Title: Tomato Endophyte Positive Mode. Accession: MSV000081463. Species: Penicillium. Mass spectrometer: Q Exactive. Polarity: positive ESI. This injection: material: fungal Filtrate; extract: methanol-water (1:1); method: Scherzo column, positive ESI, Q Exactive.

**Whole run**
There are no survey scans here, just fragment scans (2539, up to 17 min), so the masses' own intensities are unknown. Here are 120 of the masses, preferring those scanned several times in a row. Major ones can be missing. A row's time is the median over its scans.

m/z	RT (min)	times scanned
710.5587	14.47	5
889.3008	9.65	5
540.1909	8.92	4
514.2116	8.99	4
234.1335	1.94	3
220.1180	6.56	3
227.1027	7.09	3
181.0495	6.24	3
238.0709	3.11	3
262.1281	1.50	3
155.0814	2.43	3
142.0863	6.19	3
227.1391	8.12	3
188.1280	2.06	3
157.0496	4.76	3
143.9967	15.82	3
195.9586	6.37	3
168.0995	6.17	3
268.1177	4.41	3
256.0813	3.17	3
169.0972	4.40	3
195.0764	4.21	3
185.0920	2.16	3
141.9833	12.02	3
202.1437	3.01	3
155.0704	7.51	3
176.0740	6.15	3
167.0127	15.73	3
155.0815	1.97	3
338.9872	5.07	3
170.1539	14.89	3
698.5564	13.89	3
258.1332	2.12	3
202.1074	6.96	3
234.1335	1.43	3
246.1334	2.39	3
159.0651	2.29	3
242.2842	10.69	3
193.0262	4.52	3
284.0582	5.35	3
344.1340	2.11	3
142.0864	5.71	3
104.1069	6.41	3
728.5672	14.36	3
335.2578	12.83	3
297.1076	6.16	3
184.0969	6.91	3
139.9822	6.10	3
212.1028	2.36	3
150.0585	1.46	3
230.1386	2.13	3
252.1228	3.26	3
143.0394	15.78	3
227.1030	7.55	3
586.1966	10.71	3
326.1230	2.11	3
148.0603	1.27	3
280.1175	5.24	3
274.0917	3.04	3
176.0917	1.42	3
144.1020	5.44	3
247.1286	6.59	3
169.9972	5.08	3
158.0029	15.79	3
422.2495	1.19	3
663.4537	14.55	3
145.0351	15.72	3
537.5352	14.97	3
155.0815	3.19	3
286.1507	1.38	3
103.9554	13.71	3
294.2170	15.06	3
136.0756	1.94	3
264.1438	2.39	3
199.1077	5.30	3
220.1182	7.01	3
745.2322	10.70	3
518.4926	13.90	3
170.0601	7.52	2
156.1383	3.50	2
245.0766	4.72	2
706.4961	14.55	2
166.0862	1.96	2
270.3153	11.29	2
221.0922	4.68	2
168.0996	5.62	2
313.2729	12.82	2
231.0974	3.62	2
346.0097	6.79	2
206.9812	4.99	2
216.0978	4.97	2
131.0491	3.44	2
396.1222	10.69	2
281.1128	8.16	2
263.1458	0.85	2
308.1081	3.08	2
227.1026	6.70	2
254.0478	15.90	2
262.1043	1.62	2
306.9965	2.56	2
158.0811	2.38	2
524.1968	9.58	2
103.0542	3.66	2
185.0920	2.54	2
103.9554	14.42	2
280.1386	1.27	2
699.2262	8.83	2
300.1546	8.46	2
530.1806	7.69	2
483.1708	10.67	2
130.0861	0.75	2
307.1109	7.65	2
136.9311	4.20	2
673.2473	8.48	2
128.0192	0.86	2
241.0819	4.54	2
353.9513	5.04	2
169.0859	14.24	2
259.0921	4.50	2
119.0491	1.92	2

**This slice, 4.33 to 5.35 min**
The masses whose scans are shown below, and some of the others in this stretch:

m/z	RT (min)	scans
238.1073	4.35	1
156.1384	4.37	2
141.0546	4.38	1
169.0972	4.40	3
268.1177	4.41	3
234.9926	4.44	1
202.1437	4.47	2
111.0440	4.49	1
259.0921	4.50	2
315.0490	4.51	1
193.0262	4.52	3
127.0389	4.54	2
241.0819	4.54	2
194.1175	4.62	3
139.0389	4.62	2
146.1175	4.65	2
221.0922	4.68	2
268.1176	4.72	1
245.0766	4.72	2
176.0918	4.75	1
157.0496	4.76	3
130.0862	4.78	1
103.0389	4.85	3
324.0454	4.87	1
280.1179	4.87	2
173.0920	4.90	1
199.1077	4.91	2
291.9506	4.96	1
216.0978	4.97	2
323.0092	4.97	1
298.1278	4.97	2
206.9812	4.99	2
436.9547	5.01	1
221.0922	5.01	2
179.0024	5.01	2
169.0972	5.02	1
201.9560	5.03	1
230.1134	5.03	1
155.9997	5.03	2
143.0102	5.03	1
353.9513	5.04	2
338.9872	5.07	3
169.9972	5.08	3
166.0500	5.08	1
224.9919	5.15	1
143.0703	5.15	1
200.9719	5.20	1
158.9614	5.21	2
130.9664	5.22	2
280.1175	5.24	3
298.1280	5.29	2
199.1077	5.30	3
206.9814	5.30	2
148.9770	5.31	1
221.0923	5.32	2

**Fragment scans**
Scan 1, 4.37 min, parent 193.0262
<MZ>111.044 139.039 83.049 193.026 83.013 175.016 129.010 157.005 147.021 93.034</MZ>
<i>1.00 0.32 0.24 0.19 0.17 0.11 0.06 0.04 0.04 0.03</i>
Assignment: C7H10ClO4+; most likely C7H9ClO4 as [M+H]+. No structure assigned.
Peak assignments: 83.013 = C4H3O2+; 83.049 = C5H7O+; 111.044 = C6H7O2+ (CH3ClO2 lost); 129.010 = C6H6ClO+ (CH2O2 + H2O lost); 139.039 = C7H7O3+; 157.005 = C7H6ClO2+ (2 H2O lost); 175.016 = C7H8ClO3+ (H2O lost); 193.026 = C7H10ClO4+ precursor
Ranked candidates for C7H9ClO4 [M+H]+: 6-chloro-4,5-dihydroxy-2-(hydroxymethyl)cyclohex-2-en-1-one, O=C1C(CO)=CC(O)C(O)C1Cl: 0.04; O=C1C=C(CO)C(O)C(O)C1Cl (in silico): 0.03; O=CC1=CC(O)C(O)C(O)C1Cl (in silico): 0.03; none of these: 0.90

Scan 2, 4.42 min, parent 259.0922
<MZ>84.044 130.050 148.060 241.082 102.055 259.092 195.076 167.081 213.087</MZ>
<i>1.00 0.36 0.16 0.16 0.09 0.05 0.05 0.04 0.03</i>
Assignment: Tentatively Glu-glu, NC(CCC(=O)O)C(=O)NC(CCC(=O)O)C(=O)O or a related isomer (C10H16N2O7, [M+H-H2O]+). Likely class: Carboxylic acids and derivatives.
Peak assignments: 84.044 = C4H6NO+; 102.055 = C4H8NO2+; 130.050 = C5H8NO3+; 148.060 = C5H10NO4+; 195.076 = C9H11N2O3+ (CH2O2 + H2O lost); 241.082 = C10H13N2O5+ (H2O lost); 259.092 = C10H15N2O6+ precursor
Ranked candidates: Glu-glu, NC(CCC(=O)O)C(=O)NC(CCC(=O)O)C(=O)O as [M+H-H2O]+: 0.36; PyroGlu-Glu, O=C(O)CCC(NC(=O)C1CCC(=O)N1)C(=O)O as [M+H]+: 0.17; .gamma.-Glutamyl-L-glutamic Acid, NC(CCC(=O)NC(CCC(=O)O)C(=O)O)C(=O)O as [M+H-H2O]+: 0.08; none of these: 0.39

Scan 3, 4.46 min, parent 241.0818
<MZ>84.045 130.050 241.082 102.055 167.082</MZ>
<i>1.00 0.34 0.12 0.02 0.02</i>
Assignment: Appears at about the same time as scan 2, and the two masses fit one molecule, C10H16N2O7, as [M+H-H2O]+ there and [M+H-2H2O]+ here. So this ion is probably C10H13N2O5+.
Peak assignments: 84.045 = C4H6NO+; 130.050 = C5H8NO3+; 241.082 = C10H13N2O5+ precursor

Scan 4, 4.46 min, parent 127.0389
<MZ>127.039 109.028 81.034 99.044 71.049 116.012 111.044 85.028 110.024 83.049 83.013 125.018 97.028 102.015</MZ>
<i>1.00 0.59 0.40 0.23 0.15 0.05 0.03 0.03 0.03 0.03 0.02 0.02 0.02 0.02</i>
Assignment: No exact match. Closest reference: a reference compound, Cc1cc(O)c(C)o1 ([M+H]+ 113.0597), shifted by +13.9793 (+O -H2). Formula C6H6O3, [M+H]+. Reads as CH2 oxidized to a carbonyl. The link is tentative.
Peak assignments: 71.049 = C4H7O+ (C2O2 lost); 81.034 = C5H5O+ (CH2O2 lost); 83.013 = C4H3O2+ (C2H4O lost); 85.028 = C4H5O2+ (C2H2O lost); 99.044 = C5H7O2+ (CO lost); 109.028 = C6H5O2+ (H2O lost); 127.039 = C6H7O3+ precursor

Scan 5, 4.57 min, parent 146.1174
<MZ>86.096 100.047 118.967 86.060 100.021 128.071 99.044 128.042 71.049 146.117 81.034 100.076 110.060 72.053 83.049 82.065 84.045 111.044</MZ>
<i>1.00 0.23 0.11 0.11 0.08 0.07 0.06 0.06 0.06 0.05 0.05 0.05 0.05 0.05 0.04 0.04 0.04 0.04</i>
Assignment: The ion is C7H16NO2+.
Peak assignments: 71.049 = C4H7O+ (C3H9NO lost); 83.049 = C5H7O+; 86.060 = C4H8NO+ (C3H8O lost); 86.096 = C5H12N+ (C2H4O2 lost); 100.076 = C5H10NO+ (C2H6O lost); 146.117 = C7H16NO2+ precursor

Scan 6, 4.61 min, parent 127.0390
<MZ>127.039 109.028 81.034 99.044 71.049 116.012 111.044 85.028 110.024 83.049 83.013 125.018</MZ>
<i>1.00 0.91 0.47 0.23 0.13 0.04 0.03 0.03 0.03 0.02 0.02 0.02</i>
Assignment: The ion is C6H7O3+.
Peak assignments: 71.049 = C4H7O+ (C2O2 lost); 81.034 = C5H5O+ (CH2O2 lost); 99.044 = C5H7O2+ (CO lost); 109.028 = C6H5O2+ (H2O lost); 127.039 = C6H7O3+ precursor

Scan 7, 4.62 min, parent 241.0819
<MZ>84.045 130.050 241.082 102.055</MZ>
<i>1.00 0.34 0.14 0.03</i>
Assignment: Appears at about the same time as scan 2, and the two masses fit one molecule, C10H16N2O7, as [M+H-H2O]+ there and [M+H-2H2O]+ here. The ion is then C10H13N2O5+.
Peak assignments: 84.045 = C4H6NO+; 130.050 = C5H8NO3+; 241.082 = C10H13N2O5+ precursor

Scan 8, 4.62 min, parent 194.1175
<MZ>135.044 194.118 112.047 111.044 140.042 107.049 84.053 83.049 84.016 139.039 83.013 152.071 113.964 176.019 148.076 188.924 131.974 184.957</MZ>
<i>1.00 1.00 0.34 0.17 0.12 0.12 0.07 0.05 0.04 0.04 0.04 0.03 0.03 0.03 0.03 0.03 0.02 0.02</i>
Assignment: The ion is C11H16NO2+.
Peak assignments: 83.049 = C5H7O+; 107.049 = C7H7O+ (C4H9NO lost); 111.044 = C6H7O2+ (C5H9N lost); 135.044 = C8H7O2+ (C3H9N lost); 194.118 = C11H16NO2+ precursor

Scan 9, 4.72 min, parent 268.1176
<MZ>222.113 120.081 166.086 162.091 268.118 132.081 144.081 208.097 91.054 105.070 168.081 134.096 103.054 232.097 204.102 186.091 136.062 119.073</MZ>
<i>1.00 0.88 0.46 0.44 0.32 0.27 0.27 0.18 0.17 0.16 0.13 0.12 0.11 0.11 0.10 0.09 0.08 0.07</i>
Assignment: C13H18NO5+; most likely C13H17NO5 as [M+H]+. No structure assigned.
Peak assignments: 91.054 = C7H7+; 103.054 = C8H7+; 105.070 = C8H9+; 120.081 = C8H10N+; 132.081 = C9H10N+; 134.096 = C9H12N+; 144.081 = C10H10N+; 162.091 = C10H12NO+; 166.086 = C9H12NO2+; 168.081 = C12H10N+; 186.091 = C12H12NO+; 204.102 = C12H14NO2+ (CH2O2 + H2O lost); 208.097 = C11H14NO3+ (C2H4O2 lost); 222.113 = C12H16NO3+ (CH2O2 lost); 232.097 = C13H14NO3+ (2 H2O lost); 268.118 = C13H18NO5+ precursor

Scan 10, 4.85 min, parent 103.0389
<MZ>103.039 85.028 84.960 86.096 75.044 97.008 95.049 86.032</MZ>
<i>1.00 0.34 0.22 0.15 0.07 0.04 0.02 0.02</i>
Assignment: Mass differences fit H2O to 85.028, CO to 75.044. By mass alone: 85.028 C4H5O2+, 75.044 C3H7O2+.

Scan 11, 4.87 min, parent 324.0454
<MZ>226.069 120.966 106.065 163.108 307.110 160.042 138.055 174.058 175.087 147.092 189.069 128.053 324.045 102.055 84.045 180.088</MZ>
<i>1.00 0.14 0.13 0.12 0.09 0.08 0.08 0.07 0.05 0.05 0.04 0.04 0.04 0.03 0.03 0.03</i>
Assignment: C8H16NNaO9P+; most likely C8H16NO9P as [M+Na]+. No structure assigned.
Peak assignments: 106.065 = C7H8N+; 138.055 = C7H8NO2+; 226.069 = C8H13NNaO5+ (H3PO4 lost); 324.045 = C8H16NNaO9P+ precursor
Ranked candidates for C8H16NO9P [M+Na]+: N-Acetyl-glucosamine 1-phosphate, CC(=O)NC1C(OP(=O)(O)O)OC(CO)C(O)C1O: 0.23; none of these: 0.77

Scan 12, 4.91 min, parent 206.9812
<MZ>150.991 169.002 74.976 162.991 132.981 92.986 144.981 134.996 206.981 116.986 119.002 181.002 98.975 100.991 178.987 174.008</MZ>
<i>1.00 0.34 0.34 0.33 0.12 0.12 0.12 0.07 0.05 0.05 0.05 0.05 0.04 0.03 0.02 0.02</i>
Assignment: Probably not a sample metabolite as such: calcium adduct ion, CaC4H7O7+.

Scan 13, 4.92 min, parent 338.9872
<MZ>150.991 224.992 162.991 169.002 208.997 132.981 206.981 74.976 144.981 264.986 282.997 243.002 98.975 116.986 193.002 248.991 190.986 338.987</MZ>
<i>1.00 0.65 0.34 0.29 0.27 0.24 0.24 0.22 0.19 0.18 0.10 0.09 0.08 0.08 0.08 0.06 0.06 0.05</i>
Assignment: Reads as metal adduct ion.

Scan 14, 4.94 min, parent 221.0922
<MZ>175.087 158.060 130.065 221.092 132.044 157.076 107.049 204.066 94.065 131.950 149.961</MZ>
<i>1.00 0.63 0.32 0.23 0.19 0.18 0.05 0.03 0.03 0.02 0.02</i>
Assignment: C11H13N2O3+; most likely C11H12N2O3 as [M+H]+. No structure assigned.
Peak assignments: 107.049 = C7H7O+; 130.065 = C9H8N+ (C2H5NO3 lost); 132.044 = C8H6NO+ (C3H7NO2 lost); 157.076 = C10H9N2+ (CH2O2 + H2O lost); 158.060 = C10H8NO+ (CH5NO2 lost); 175.087 = C10H11N2O+ (CH2O2 lost); 221.092 = C11H13N2O3+ precursor
Ranked candidates for C11H12N2O3 [M+H]+: Oxindolylalanine, NC(CC1C(=O)Nc2ccccc21)C(=O)O: 0.59; O=C(O)C1CC2c3ccccc3NOC2N1: 0.04; 2-(3-amino-2-oxo-3,4-dihydro-1H-quinolin-4-yl)acetic acid, NC1C(=O)Nc2ccccc2C1CC(=O)O: 0.04; O=C(O)C1CC2(O)c3ccccc3NC2N1: 0.03; none of these: 0.30

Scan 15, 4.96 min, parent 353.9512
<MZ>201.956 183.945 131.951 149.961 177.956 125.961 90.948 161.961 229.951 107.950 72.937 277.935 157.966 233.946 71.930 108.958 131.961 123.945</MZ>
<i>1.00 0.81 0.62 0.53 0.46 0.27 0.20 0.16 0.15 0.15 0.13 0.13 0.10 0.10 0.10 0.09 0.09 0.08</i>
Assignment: Reads as inorganic or metal-containing ion.

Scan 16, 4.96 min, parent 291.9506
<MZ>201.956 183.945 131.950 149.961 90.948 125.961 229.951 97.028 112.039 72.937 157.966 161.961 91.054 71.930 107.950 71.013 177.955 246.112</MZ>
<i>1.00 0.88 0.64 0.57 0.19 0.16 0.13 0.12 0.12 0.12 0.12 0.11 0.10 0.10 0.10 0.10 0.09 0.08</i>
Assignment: Reads as inorganic or metal-containing ion.

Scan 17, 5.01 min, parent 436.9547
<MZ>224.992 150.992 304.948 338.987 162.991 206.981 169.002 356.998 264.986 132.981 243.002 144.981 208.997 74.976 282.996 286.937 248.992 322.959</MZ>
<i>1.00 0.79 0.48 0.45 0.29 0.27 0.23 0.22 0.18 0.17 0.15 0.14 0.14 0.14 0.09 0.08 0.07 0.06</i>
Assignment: Mass differences fit SO3 to 356.998.

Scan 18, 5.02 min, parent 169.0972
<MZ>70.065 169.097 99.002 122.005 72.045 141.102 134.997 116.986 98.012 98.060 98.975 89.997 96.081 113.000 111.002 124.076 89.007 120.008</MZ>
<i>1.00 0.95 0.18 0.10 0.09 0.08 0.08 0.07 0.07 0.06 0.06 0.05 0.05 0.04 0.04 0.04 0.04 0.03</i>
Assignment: C8H13N2O2+; most likely C8H12N2O2 as [M+H]+. No structure assigned.
Peak assignments: 70.065 = C4H8N+ (C4H5NO2 lost); 72.045 = C3H6NO+ (C5H7NO lost); 96.081 = C6H10N+ (C2H3NO2 lost); 98.060 = C5H8NO+ (C3H5NO lost); 141.102 = C7H13N2O+ (CO lost); 169.097 = C8H13N2O2+ precursor
Ranked candidates for C8H12N2O2 [M+H]+: Cyclo(-Ala-Pro), CC1N=C(O)C2CCCN2C1=O: 0.49; none of these: 0.51

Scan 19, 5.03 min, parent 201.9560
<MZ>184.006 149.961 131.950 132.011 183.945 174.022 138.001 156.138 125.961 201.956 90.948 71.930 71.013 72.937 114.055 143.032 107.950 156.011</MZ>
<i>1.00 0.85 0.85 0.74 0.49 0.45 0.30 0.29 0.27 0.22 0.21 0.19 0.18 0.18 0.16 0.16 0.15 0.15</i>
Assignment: Mass differences fit H2O to 183.945.

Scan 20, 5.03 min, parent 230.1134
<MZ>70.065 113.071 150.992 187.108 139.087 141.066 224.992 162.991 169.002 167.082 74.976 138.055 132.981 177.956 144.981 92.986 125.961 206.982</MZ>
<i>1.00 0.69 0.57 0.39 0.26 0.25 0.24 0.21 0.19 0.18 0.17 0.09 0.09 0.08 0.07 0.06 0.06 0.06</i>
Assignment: C9H16N3O4+; most likely C9H15N3O4 as [M+H]+. No structure assigned.
Peak assignments: 70.065 = C4H8N+; 113.071 = C5H9N2O+; 138.055 = C7H8NO2+ (C2H8N2O2 lost); 139.087 = C7H11N2O+ (C2H5NO3 lost); 141.066 = C6H9N2O2+ (C3H7NO2 lost); 167.082 = C8H11N2O2+ (CH5NO2 lost); 187.108 = C8H15N2O3+ (HNCO lost)
Ranked candidates for C9H15N3O4 [M+H]+: CC(NC(=O)C1CCCN1C(N)=O)C(=O)O (in silico): 0.18; none of these: 0.82

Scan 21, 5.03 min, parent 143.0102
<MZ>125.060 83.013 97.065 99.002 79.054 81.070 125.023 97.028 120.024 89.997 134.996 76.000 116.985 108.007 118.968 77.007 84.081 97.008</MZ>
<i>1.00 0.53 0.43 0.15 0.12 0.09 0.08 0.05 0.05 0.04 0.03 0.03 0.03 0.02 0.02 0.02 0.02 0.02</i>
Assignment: Best ion formula, uncertain: C7H4NaO2+. Another ion of the same compound would help confirm this. Much of the strong signal is not assigned to this ion.

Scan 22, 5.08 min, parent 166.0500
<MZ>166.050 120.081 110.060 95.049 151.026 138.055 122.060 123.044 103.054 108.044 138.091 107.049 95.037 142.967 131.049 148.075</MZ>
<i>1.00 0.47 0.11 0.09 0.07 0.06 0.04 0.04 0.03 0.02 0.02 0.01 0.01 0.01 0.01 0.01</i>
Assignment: C8H8NO3+; most likely C8H7NO3 as [M+H]+. No structure assigned.

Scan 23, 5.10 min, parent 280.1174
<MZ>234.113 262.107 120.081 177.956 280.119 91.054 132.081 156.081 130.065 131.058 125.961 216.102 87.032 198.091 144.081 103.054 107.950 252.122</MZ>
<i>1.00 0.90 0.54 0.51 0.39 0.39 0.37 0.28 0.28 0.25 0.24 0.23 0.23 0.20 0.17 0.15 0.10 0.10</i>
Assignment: The ion is C14H18NO5+.
Peak assignments: 91.054 = C7H7+; 103.054 = C8H7+; 120.081 = C8H10N+; 130.065 = C9H8N+; 132.081 = C9H10N+; 144.081 = C10H10N+; 156.081 = C11H10N+; 198.091 = C13H12NO+; 216.102 = C13H14NO2+ (CH2O2 + H2O lost); 234.113 = C13H16NO3+ (CH2O2 lost); 252.122 = C13H18NO4+ (CO lost); 262.107 = C14H16NO4+ (H2O lost); 280.119 = C14H18NO5+ precursor

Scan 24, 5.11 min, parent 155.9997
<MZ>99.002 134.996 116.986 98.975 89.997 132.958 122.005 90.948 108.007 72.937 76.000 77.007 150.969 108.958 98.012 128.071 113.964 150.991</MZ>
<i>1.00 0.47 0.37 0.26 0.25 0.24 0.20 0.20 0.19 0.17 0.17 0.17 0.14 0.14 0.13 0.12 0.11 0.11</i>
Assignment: Unassigned.

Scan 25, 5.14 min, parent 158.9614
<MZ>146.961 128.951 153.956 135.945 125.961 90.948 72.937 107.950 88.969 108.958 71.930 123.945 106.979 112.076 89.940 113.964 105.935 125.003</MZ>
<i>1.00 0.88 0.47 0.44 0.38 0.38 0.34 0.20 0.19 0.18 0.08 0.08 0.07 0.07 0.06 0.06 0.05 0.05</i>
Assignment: Reads as salt cluster ion.

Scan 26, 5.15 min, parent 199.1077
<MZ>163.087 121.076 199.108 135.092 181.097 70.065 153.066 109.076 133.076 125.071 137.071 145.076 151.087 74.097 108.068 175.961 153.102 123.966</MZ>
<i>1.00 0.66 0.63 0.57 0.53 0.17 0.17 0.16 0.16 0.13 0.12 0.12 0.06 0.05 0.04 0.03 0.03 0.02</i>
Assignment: C9H15N2O3+; most likely C9H14N2O3 as [M+H]+. No structure assigned.
Peak assignments: 70.065 = C4H8N+; 74.097 = C4H12N+; 109.076 = C6H9N2+ (C3H6O3 lost); 121.076 = C7H9N2+ (C2H6O3 lost); 125.071 = C6H9N2O+ (C3H6O2 lost); 133.076 = C8H9N2+; 135.092 = C8H11N2+ (CH2O2 + H2O lost); 137.071 = C7H9N2O+ (C2H6O2 lost); 145.076 = C9H9N2+ (3 H2O lost); 151.087 = C8H11N2O+ (CH4O2 lost); 153.066 = C7H9N2O2+ (C2H6O lost); 163.087 = C9H11N2O+ (2 H2O lost); 181.097 = C9H13N2O2+ (H2O lost); 199.108 = C9H15N2O3+ precursor
Ranked candidates for C9H14N2O3 [M+H]+: 2-Methyl-3-(2',3',4'-trihydroxybutyl)pyrazine, Cc1nccnc1CC(O)C(O)CO: 0.26; 4-(6-methylpyrazin-2-yl)butane-1,2,3-triol, Cc1cncc(CC(O)C(O)CO)n1: 0.22; none of these: 0.52

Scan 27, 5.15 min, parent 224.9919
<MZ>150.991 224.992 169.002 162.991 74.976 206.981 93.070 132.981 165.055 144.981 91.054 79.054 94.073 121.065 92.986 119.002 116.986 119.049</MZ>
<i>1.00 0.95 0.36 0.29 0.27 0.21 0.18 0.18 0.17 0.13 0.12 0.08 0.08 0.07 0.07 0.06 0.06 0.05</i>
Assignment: Probably not a sample metabolite as such: calcium adduct ion, CaC4H9O8+.

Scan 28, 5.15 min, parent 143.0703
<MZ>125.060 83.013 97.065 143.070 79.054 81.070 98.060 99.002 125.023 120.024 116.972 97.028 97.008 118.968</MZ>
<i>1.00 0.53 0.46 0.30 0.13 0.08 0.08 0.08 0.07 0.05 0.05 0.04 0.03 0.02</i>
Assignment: C7H11O3+; most likely C7H10O3 as [M+H]+. No structure assigned.
Peak assignments: 79.054 = C6H7+ (CH2O2 + H2O lost); 81.070 = C6H9+ (CH2O3 lost); 83.013 = C4H3O2+ (C3H8O lost); 97.028 = C5H5O2+ (C2H6O lost); 97.065 = C6H9O+ (CH2O2 lost); 125.060 = C7H9O2+ (H2O lost); 143.070 = C7H11O3+ precursor
Ranked candidates for C7H10O3 [M+H]+: 4-hydroxy-2,5-dimethyl-2,3-dihydropyran-6-one, CC1=C(O)CC(C)OC1=O: 0.09; 2-methyl-3,4-dihydro-2H-pyran-5-carboxylic acid, CC1CCC(C(=O)O)=CO1: 0.04; 3-(hydroxymethylidene)-6-methyloxan-2-one, CC1CCC(=CO)C(=O)O1: 0.03; none of these: 0.84

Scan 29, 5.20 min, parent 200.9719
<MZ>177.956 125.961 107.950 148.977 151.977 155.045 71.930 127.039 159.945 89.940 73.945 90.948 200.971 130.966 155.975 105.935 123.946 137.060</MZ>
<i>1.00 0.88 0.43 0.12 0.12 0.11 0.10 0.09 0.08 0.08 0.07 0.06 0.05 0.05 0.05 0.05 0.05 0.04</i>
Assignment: Reads as inorganic or metal-containing ion.

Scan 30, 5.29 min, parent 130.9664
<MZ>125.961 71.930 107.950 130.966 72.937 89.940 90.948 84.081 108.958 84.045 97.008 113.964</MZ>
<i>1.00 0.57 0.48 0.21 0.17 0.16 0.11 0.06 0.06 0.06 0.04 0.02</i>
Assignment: Reads as inorganic or metal-containing ion.

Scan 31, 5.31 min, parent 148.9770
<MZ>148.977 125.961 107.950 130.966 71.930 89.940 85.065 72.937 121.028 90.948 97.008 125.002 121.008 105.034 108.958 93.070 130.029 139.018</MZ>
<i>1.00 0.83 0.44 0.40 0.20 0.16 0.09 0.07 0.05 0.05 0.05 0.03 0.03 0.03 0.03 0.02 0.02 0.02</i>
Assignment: Probably not a sample metabolite as such: iron adduct ion, FeC2H7NO3+.

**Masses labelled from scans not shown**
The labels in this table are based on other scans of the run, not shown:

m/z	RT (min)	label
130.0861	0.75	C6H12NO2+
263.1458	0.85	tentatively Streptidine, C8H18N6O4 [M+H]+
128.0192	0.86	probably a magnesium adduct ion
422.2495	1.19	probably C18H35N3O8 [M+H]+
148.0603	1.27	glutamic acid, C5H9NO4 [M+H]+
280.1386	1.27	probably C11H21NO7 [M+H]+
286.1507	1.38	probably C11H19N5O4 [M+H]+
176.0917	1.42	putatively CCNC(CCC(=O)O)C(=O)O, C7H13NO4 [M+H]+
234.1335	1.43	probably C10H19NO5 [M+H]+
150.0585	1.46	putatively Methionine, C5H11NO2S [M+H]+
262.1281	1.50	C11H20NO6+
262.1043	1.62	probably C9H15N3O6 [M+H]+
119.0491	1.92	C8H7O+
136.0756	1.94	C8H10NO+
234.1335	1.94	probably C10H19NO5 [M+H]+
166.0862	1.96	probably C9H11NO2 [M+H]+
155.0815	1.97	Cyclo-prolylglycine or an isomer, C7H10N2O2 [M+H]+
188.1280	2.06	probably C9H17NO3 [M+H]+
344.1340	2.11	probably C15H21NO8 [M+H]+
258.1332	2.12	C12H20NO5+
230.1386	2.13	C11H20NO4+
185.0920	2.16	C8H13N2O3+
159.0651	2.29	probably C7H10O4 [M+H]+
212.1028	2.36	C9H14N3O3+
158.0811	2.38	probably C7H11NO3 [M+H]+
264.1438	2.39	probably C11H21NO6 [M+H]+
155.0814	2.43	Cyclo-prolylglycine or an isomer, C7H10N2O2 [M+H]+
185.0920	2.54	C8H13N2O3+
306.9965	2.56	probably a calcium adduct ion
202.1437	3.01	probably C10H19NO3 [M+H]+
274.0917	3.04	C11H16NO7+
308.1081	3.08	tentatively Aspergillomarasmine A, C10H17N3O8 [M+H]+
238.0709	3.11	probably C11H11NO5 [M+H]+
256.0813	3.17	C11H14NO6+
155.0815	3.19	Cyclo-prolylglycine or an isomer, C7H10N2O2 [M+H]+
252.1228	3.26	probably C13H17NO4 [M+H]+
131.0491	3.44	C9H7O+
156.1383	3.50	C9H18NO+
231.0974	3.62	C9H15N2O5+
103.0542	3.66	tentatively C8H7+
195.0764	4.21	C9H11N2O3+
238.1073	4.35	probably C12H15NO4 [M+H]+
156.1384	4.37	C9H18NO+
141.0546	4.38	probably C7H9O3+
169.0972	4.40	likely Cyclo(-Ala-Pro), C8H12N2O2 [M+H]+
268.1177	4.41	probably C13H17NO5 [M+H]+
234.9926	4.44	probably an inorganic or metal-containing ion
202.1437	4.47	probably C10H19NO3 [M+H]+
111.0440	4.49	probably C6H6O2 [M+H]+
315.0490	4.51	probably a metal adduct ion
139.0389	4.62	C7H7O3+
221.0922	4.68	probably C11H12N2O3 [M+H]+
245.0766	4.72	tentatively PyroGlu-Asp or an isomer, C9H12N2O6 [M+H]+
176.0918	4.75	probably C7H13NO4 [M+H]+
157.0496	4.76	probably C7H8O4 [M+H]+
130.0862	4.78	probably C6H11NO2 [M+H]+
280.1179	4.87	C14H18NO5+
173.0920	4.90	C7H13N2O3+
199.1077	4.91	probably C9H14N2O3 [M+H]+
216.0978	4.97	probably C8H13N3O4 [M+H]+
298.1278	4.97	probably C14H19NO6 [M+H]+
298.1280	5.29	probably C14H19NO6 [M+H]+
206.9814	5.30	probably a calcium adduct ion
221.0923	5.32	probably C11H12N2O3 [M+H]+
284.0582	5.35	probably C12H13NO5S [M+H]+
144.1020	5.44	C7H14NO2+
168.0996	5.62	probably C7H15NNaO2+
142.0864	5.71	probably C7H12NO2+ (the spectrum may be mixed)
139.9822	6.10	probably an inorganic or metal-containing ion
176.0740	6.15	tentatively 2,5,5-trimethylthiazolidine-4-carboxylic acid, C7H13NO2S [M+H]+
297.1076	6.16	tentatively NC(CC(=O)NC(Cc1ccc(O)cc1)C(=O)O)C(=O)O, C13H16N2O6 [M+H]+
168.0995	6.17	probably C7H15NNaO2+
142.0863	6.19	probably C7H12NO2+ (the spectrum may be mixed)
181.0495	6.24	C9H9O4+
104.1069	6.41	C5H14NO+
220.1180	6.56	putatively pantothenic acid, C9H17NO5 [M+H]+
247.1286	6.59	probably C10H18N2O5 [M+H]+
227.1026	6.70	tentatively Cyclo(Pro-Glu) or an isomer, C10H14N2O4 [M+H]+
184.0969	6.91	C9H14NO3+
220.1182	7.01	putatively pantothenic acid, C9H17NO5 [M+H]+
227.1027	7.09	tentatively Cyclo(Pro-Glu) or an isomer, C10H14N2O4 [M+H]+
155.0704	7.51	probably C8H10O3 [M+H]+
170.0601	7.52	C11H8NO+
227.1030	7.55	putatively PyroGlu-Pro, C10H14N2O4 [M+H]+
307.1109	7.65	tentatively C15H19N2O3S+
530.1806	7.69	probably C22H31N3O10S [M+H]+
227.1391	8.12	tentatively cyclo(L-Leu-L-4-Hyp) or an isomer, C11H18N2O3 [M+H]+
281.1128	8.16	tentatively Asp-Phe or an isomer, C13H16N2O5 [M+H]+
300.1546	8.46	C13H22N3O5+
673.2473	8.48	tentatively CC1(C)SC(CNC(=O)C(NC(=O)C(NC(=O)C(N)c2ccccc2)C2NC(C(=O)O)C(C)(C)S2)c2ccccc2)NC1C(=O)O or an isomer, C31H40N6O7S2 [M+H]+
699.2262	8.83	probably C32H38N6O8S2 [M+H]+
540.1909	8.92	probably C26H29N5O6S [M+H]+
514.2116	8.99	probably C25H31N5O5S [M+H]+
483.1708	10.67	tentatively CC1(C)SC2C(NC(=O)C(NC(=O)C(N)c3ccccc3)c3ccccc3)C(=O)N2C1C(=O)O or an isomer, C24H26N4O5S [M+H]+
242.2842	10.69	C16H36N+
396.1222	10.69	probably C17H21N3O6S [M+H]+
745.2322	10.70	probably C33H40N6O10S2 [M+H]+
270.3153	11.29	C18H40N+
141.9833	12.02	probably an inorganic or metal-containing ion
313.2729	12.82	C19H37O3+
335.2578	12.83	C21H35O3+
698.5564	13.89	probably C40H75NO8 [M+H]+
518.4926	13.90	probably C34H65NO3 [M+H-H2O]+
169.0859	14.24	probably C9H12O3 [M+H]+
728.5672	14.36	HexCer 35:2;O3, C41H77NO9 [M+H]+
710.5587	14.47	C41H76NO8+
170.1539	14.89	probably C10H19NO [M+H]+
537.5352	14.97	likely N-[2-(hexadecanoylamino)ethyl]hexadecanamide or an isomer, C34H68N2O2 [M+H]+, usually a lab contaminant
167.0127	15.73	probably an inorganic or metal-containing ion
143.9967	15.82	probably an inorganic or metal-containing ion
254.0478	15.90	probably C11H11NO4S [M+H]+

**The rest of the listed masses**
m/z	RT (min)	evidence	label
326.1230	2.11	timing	probably [M+H-H2O]+ of the molecule that gives 344.1340 (C15H21NO8)
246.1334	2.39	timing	probably [M+H-H2O]+ of the molecule that gives 264.1438 (C11H21NO6)
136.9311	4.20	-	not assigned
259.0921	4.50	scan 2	tentatively Glu-glu or an isomer, C10H16N2O7 [M+H-H2O]+
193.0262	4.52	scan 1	probably C7H9ClO4 [M+H]+
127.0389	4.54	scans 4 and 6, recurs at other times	probably C6H6O3 [M+H]+ (perhaps background, or a peak's tail)
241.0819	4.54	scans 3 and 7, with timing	probably [M+H-2H2O]+ of the molecule that gives 259.0921 (tentatively Glu-glu or an isomer)
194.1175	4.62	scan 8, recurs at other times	C11H16NO2+ (perhaps background, or a peak's tail)
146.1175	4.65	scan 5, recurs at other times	C7H16NO2+ (perhaps background, or a peak's tail)
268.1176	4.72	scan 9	probably C13H17NO5 [M+H]+
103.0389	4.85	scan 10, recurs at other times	not assigned (perhaps background, or a peak's tail)
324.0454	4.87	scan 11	probably C8H16NO9P [M+Na]+
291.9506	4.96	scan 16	probably an inorganic or metal-containing ion
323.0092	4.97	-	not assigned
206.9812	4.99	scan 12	probably a calcium adduct ion
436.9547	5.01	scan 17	not assigned
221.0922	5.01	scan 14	probably C11H12N2O3 [M+H]+
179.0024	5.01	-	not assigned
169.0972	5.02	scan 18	probably C8H12N2O2 [M+H]+
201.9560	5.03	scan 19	not assigned
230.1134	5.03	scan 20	probably C9H15N3O4 [M+H]+
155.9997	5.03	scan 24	not assigned
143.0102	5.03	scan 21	tentatively C7H4NaO2+ (the spectrum may be mixed)
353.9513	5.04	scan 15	probably an inorganic or metal-containing ion
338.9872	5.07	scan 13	probably a metal adduct ion
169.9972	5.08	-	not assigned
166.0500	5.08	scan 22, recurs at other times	probably C8H7NO3 [M+H]+ (perhaps background, or a peak's tail)
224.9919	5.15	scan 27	probably a calcium adduct ion
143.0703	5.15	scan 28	probably C7H10O3 [M+H]+
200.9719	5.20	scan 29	probably an inorganic or metal-containing ion
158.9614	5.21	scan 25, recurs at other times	probably a salt cluster ion (perhaps background, or a peak's tail)
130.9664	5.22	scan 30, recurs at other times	probably an inorganic or metal-containing ion (perhaps background, or a peak's tail)
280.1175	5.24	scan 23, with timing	probably [M+H-H2O]+ of the molecule that gives 298.1280 (C14H19NO6)
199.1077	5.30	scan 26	probably C9H14N2O3 [M+H]+
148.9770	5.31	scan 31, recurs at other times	probably an iron adduct ion (perhaps background, or a peak's tail)
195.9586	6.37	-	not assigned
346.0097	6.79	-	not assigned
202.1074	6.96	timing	probably [M+H-H2O]+ of the molecule that gives 220.1182 (putatively pantothenic acid)
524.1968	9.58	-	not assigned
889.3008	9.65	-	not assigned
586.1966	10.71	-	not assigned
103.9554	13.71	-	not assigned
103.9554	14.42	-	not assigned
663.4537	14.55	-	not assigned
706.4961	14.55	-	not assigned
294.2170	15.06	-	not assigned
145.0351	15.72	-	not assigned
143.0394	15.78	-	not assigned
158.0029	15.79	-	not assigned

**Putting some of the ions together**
- At 2.11 min, 2 masses probably come from one molecule, C15H21NO8: 344.1340 [M+H]+ and 326.1230 [M+H-H2O]+.
- At 2.39 min, 2 masses probably come from one molecule, C11H21NO6: 264.1438 [M+H]+ and 246.1334 [M+H-H2O]+.
- At 4.50 min, 2 masses probably come from one molecule, tentatively Glu-glu or an isomer (C10H16N2O7): 259.0921 [M+H-H2O]+ and 241.0819 [M+H-2H2O]+.
- At 5.29 min, 2 masses probably come from one molecule, C14H19NO6: 298.1280 [M+H]+ and 280.1175 [M+H-H2O]+.
- At 7.01 min, 2 masses probably come from one molecule, putatively pantothenic acid (C9H17NO5): 220.1182 [M+H]+ and 202.1074 [M+H-H2O]+.